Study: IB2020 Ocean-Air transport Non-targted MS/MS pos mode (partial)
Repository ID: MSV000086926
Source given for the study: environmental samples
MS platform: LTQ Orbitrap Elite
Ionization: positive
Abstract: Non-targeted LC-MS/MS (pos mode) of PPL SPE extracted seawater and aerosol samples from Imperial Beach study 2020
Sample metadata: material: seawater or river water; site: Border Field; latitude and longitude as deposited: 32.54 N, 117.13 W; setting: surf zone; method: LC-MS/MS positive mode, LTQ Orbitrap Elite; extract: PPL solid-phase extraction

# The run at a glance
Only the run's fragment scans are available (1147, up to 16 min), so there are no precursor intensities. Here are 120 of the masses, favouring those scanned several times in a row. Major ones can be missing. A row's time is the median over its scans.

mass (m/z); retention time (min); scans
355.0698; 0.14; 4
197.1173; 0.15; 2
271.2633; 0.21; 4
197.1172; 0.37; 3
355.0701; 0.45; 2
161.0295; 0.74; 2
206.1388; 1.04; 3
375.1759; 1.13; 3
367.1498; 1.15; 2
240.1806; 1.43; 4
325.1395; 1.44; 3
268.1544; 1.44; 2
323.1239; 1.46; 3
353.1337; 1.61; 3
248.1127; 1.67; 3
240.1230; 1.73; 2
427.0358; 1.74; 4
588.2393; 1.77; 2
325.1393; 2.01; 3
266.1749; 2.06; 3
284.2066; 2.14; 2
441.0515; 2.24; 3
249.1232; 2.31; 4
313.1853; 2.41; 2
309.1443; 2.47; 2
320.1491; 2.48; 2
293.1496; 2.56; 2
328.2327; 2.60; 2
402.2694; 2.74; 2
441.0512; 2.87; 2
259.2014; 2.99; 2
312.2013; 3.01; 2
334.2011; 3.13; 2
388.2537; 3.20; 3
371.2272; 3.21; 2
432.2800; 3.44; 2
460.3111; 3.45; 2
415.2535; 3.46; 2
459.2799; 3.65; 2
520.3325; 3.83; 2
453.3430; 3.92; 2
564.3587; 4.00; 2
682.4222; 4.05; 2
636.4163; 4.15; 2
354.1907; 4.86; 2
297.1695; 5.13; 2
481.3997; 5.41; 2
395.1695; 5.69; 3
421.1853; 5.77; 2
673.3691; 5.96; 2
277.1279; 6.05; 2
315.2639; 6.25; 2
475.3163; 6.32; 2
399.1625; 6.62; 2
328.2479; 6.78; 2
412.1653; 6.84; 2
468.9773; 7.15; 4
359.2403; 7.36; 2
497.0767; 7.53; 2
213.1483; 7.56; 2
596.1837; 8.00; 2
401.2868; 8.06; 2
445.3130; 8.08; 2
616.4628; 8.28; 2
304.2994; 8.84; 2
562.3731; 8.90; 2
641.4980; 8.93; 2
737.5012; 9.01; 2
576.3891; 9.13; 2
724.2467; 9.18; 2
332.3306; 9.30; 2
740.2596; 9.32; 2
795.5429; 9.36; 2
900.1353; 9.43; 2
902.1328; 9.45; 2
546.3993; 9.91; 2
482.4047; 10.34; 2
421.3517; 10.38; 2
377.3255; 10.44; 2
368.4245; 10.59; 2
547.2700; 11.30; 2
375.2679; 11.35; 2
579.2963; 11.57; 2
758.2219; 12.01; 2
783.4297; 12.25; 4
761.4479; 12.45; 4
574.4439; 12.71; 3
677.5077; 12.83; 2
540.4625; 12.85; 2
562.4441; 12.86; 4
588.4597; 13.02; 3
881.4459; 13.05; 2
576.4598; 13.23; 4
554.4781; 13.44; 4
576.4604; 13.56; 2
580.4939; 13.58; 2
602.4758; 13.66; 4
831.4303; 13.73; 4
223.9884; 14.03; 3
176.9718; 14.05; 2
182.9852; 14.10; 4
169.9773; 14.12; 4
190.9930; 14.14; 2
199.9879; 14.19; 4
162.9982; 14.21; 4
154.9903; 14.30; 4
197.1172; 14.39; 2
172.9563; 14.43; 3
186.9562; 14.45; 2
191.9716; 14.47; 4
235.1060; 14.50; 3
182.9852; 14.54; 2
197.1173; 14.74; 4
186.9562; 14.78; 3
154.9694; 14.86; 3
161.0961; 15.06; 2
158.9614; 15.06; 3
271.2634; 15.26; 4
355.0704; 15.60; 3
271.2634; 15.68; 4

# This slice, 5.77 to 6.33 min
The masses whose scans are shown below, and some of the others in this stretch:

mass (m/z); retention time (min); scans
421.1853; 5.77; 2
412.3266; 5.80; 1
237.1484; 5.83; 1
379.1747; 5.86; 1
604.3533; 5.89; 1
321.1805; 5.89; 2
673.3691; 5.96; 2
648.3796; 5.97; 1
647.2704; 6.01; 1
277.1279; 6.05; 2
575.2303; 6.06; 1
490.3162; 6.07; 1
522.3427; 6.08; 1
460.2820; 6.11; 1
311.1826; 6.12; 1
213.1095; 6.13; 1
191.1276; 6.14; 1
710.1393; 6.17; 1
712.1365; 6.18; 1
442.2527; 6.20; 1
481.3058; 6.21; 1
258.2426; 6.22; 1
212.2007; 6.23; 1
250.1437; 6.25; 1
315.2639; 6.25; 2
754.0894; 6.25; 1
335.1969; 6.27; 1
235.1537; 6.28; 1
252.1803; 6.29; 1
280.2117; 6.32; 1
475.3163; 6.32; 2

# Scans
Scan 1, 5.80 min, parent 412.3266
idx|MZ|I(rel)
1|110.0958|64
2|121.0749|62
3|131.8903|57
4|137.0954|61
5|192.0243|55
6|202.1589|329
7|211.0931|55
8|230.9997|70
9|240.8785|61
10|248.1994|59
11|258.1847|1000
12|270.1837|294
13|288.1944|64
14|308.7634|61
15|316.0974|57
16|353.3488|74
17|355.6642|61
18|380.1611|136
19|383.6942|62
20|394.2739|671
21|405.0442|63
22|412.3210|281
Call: Tentative composition C20H46NO7+. This scan alone may not settle the call.

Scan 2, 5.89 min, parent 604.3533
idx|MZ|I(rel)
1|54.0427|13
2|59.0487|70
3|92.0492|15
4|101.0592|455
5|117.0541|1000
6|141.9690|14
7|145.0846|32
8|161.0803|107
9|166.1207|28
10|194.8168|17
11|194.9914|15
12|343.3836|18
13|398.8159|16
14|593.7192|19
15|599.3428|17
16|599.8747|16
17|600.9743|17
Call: Tentative composition C26H54NO14+. (p = 0.54).
Peak formulas, by exact mass: m/z 59.0487 C3H7O+; m/z 101.0592 C5H9O2+; m/z 117.0541 C5H9O3+; m/z 161.0803 C7H13O4+

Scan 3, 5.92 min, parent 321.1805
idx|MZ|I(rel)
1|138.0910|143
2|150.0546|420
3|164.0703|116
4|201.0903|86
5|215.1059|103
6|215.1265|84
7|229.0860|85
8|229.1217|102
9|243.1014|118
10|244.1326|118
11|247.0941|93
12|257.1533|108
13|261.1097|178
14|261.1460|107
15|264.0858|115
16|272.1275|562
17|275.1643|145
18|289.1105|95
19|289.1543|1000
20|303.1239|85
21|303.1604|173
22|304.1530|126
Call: Ion C17H25N2O4+, likely [M+H]+ of C17H24N2O4; structure open. (p = 0.77).
Peak formulas, by exact mass: m/z 138.0910 C8H12NO+ (C9H13NO3 lost); m/z 150.0546 C8H8NO2+ (C9H17NO2 lost); m/z 164.0703 C9H10NO2+ (C8H15NO2 lost); m/z 201.0903 C13H13O2+ (C4H12N2O2 lost); m/z 215.1059 C14H15O2+ (C3H10N2O2 lost); m/z 215.1265 C11H19O4+ (C6H6N2 lost); m/z 229.1217 C15H17O2+ (C2H8N2O2 lost); m/z 243.1014 C15H15O3+; m/z 244.1326 C15H18NO2+ (C2H7NO2 lost); m/z 272.1275 C16H18NO3+; m/z 289.1543 C16H21N2O3+ (CH4O lost); m/z 304.1530 C17H22NO4+ (NH3 lost)

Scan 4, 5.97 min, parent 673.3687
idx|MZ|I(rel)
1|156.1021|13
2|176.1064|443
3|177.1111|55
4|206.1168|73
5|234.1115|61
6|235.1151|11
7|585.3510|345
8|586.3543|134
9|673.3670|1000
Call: Formula candidates: C36H53N2O10+, score 0.41. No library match.

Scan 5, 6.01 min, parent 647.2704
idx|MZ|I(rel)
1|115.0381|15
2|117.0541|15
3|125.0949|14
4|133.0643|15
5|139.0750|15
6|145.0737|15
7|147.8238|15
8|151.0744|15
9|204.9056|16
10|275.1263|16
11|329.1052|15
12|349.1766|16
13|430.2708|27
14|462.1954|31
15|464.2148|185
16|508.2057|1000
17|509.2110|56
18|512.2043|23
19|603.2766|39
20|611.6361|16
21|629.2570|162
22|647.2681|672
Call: Ion C34H39N4O9+, likely [M+H]+ of C34H38N4O9; structure open. (p = 0.92). Likely class: Tetrapyrroles and derivatives.
Peak formulas, by exact mass: m/z 464.2148 C26H30N3O5+ (C8H9NO4 lost); m/z 508.2057 C27H30N3O7+ (C7H9NO2 lost); m/z 629.2570 C34H37N4O8+ (H2O lost); m/z 647.2681 C34H39N4O9+ (precursor)

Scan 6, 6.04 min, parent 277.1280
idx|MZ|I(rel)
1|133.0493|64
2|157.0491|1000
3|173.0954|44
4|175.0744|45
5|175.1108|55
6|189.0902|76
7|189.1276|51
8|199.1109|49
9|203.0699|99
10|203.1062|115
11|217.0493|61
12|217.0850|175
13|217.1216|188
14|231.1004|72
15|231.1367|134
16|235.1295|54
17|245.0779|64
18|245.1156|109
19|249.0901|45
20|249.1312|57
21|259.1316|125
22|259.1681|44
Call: Tentatively Triethyl citrate, CCOC(=O)CC(O)(CC(=O)OCC)C(=O)OCC (C12H20O7, [M+H]+). (p = 0.59).
Peak formulas, by exact mass: m/z 133.0493 C5H9O4+ (C7H12O3 lost); m/z 157.0491 C7H9O4+ (C5H12O3 lost); m/z 175.0744 C11H11O2+; m/z 249.1312 C11H21O6+ (CO lost)
Possible structures for C12H20O7 [M+H]+ (probability): Triethyl citrate, CCOC(=O)CC(O)(CC(=O)OCC)C(=O)OCC, p=59%; diethyl 3-hydroxy-3-(2-methoxyacetyl)pentanedioate, CCOC(=O)CC(O)(CC(=O)OCC)C(=O)COC, p=3%; something else, p=38%

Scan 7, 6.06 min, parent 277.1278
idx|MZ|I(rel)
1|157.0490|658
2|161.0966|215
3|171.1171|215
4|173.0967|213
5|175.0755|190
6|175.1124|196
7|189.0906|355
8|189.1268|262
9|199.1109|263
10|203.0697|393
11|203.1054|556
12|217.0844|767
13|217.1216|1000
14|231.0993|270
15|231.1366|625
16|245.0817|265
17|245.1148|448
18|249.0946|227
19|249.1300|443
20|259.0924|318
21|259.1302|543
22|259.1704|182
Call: Tentative composition C12H21O7+. This scan alone may not settle the call.

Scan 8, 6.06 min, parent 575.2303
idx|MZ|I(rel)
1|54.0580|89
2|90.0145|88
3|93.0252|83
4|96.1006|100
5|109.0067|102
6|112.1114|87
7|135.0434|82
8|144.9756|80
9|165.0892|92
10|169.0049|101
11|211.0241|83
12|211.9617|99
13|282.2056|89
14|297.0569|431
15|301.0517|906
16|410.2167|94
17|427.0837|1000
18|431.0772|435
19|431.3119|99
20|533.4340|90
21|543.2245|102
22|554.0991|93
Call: The ion is C24H40NaO14+. This ion alone may not settle the call. (p = 0.97).
Peak formulas, by exact mass: m/z 135.0434 C8H7O2+; m/z 144.9756 C4HO6+; m/z 297.0569 C11H14NaO8+; m/z 301.0517 C10H14NaO9+; m/z 431.0772 C15H20NaO13+ (C9H20O lost)

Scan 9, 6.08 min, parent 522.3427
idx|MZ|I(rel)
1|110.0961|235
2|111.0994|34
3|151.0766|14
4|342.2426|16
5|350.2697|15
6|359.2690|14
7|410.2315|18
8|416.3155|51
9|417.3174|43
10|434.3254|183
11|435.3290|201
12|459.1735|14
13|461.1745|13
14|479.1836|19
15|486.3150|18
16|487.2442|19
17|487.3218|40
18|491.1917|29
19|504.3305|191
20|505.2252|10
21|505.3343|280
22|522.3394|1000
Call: Tentative composition C29H48NO7+.

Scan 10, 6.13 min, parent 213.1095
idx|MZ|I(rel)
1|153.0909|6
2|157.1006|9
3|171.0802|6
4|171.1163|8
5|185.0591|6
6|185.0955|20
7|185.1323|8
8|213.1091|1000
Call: The ion is C9H18NaO4+. This ion alone may not settle the call.

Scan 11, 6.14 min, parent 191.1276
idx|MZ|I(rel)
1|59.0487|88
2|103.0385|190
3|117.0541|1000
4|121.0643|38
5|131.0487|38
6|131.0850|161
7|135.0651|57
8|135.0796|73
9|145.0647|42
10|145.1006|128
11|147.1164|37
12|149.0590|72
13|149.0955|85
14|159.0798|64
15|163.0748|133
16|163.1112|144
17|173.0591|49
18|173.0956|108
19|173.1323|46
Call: Tentative composition C9H19O4+. Possibly formed in the source. (p = 0.62).
Peak formulas, by exact mass: m/z 59.0487 C3H7O+ (C6H12O3 lost); m/z 103.0385 C4H7O3+ (C5H12O lost); m/z 117.0541 C5H9O3+ (C4H10O lost); m/z 135.0651 C5H11O4+ (C4H8 lost)

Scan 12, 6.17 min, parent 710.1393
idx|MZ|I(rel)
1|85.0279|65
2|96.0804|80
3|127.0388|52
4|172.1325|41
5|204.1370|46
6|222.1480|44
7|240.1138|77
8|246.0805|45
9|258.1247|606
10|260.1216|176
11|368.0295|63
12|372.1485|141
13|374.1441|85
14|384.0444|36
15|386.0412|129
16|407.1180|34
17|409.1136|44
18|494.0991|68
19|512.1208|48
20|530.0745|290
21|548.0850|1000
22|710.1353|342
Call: Mass differences fit C6H10O5 to 548.0850, C6H12O6 to 530.0745. By mass alone: 127.0388 C6H7O3+, 96.0804 C6H10N+, 85.0279 C4H5O2+. No confident formula. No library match.

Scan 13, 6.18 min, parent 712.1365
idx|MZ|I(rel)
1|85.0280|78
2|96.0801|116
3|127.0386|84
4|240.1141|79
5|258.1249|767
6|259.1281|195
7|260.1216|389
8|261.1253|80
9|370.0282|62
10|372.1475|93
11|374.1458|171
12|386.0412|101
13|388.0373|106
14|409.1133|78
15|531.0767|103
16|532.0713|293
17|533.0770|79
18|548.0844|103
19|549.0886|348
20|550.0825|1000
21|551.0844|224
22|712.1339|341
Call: Mass differences fit C6H10O5 to 550.0825, C6H12O6 to 532.0713. By mass alone: 127.0386 C6H7O3+, 96.0801 C6H10N+, 85.0280 C4H5O2+. No confident formula. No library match.

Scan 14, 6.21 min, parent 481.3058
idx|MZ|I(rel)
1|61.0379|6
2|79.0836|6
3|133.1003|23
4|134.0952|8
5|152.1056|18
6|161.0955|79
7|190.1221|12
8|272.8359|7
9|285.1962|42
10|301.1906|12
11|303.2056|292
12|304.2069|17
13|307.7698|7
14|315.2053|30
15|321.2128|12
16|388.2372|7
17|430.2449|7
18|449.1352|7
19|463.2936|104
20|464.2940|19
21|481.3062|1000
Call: Tentative composition C29H41N2O4+. (p = 0.80).
Peak formulas, by exact mass: m/z 133.1003 C10H13+; m/z 152.1056 C9H14NO+; m/z 161.0955 C11H13O+; m/z 190.1221 C12H16NO+; m/z 301.1906 C18H25N2O2+ (C11H16O2 lost); m/z 303.2056 C18H27N2O2+ (C11H14O2 lost); m/z 315.2053 C19H27N2O2+ (C10H14O2 lost); m/z 463.2936 C29H39N2O3+ (H2O lost); m/z 481.3062 C29H41N2O4+ (precursor)
Possible structures for C29H40N2O4 [M+H]+ (probability): CCC1C(C)CC2C1C=CC1C3CC=CC(=O)NCCCC4NC(=O)C(=C4O)C(=O)CCC3CC12 (in silico), p=13%; something else, p=87%

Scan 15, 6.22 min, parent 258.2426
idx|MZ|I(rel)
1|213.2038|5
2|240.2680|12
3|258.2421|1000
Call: Tentative composition C15H32NO2+. This scan alone may not settle the call.

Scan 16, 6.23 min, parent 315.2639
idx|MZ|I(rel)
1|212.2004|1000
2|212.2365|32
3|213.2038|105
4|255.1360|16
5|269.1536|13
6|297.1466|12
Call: Likely 2-[3-(decanoylamino)propyl-dimethylazaniumyl]acetate, CCCCCCCCCC(=O)NCCC[N+](C)(C)CC(=O)[O-] (C17H34N2O3, [M+H]+). (p = 0.71).
Peak formulas, by exact mass: m/z 212.2004 C13H26NO+ (C4H9NO2 lost)
Possible structures for C17H34N2O3 [M+H]+ (probability): 2-[3-(decanoylamino)propyl-dimethylazaniumyl]acetate, CCCCCCCCCC(=O)NCCC[N+](C)(C)CC(=O)[O-], p=71%; something else, p=29%

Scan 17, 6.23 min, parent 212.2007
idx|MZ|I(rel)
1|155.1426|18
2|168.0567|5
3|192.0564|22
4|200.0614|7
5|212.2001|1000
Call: Tentative composition C13H26NO+. Possibly formed in the source.

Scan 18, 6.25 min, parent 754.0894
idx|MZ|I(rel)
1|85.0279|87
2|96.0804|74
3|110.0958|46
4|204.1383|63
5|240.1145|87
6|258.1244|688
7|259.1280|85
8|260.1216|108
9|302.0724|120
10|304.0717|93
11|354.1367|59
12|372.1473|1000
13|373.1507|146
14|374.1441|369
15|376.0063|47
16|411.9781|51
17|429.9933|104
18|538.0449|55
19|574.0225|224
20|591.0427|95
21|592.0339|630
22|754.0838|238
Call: Mass differences fit C6H10O5 to 592.0339. By mass alone: 96.0804 C6H10N+, 85.0279 C4H5O2+. No confident formula. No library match.

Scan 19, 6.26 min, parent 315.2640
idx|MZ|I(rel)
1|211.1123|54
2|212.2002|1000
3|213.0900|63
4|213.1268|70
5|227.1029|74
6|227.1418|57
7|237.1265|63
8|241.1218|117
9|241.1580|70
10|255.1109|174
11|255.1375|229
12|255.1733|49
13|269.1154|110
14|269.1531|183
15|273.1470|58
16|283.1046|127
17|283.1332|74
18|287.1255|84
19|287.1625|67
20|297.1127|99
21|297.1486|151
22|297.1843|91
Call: Tentatively 2-[3-(decanoylamino)propyl-dimethylazaniumyl]acetate, CCCCCCCCCC(=O)NCCC[N+](C)(C)CC(=O)[O-] (C17H34N2O3, [M+H]+).

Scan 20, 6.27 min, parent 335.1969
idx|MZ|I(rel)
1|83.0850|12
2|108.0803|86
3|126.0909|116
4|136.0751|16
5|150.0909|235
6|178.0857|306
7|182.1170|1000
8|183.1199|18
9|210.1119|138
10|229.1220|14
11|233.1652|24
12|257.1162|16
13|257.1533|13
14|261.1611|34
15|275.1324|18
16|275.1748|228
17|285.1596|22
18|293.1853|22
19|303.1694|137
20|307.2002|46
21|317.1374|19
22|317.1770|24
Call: Ion C18H27N2O4+, likely [M+H]+ of C18H26N2O4; structure open. (p = 0.85).
Peak formulas, by exact mass: m/z 108.0803 C7H10N+; m/z 126.0909 C7H12NO+; m/z 150.0909 C9H12NO+ (C9H15NO3 lost); m/z 178.0857 C10H12NO2+ (C8H15NO2 lost); m/z 182.1170 C10H16NO2+ (C8H11NO2 lost); m/z 210.1119 C11H16NO3+ (C7H11NO lost); m/z 275.1748 C16H23N2O2+ (C2H4O2 lost); m/z 303.1694 C17H23N2O3+ (CH4O lost); m/z 307.2002 C17H27N2O3+ (CO lost)

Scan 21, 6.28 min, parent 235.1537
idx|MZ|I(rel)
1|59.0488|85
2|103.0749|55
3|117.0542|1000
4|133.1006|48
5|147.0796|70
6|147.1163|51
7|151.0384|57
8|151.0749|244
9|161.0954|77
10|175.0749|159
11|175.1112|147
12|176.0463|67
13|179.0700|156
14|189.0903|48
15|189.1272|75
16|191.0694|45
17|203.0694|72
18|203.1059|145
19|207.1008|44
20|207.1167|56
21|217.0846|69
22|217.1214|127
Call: Ion C11H23O5+, likely [M+H]+ of C11H22O5; structure open. (p = 0.78).
Peak formulas, by exact mass: m/z 59.0488 C3H7O+ (C8H16O4 lost); m/z 103.0749 C5H11O2+ (C6H12O3 lost); m/z 117.0542 C5H9O3+ (C6H14O2 lost); m/z 133.1006 C10H13+; m/z 147.0796 C10H11O+; m/z 151.0749 C9H11O2+

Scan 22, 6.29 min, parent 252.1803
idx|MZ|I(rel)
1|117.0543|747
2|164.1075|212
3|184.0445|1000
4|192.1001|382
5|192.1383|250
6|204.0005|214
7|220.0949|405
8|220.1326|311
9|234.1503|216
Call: Tentative composition C11H26NO5+.

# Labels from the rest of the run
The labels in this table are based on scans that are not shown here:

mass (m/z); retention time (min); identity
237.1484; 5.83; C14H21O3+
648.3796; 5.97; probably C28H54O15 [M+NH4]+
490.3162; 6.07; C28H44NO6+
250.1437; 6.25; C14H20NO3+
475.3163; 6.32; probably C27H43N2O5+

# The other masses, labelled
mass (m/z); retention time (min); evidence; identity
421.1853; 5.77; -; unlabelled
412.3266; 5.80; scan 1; tentatively C20H46NO7+
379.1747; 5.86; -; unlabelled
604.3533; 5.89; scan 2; tentatively C26H54NO14+
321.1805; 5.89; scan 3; probably C17H24N2O4 [M+H]+
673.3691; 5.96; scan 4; unlabelled
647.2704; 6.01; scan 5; probably C34H38N4O9 [M+H]+
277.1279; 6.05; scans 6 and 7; tentatively Triethyl citrate, C12H20O7 [M+H]+, usually a lab contaminant
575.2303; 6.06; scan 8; probably C24H40NaO14+
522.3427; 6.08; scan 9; tentatively C29H48NO7+
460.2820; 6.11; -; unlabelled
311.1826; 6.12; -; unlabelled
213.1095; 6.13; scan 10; probably C9H18NaO4+
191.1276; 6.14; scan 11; tentatively C9H19O4+
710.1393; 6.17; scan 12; unlabelled
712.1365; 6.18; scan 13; unlabelled
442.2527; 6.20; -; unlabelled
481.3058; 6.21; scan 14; tentatively C29H41N2O4+
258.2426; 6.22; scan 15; tentatively C15H32NO2+
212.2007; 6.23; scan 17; tentatively C13H26NO+
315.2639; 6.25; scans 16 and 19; likely 2-[3-(decanoylamino)propyl-dimethylazaniumyl]acetate, C17H34N2O3 [M+H]+, usually a lab contaminant
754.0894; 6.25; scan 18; unlabelled
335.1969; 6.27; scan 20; probably C18H26N2O4 [M+H]+
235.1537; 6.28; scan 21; probably C11H22O5 [M+H]+
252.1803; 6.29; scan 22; tentatively C11H26NO5+
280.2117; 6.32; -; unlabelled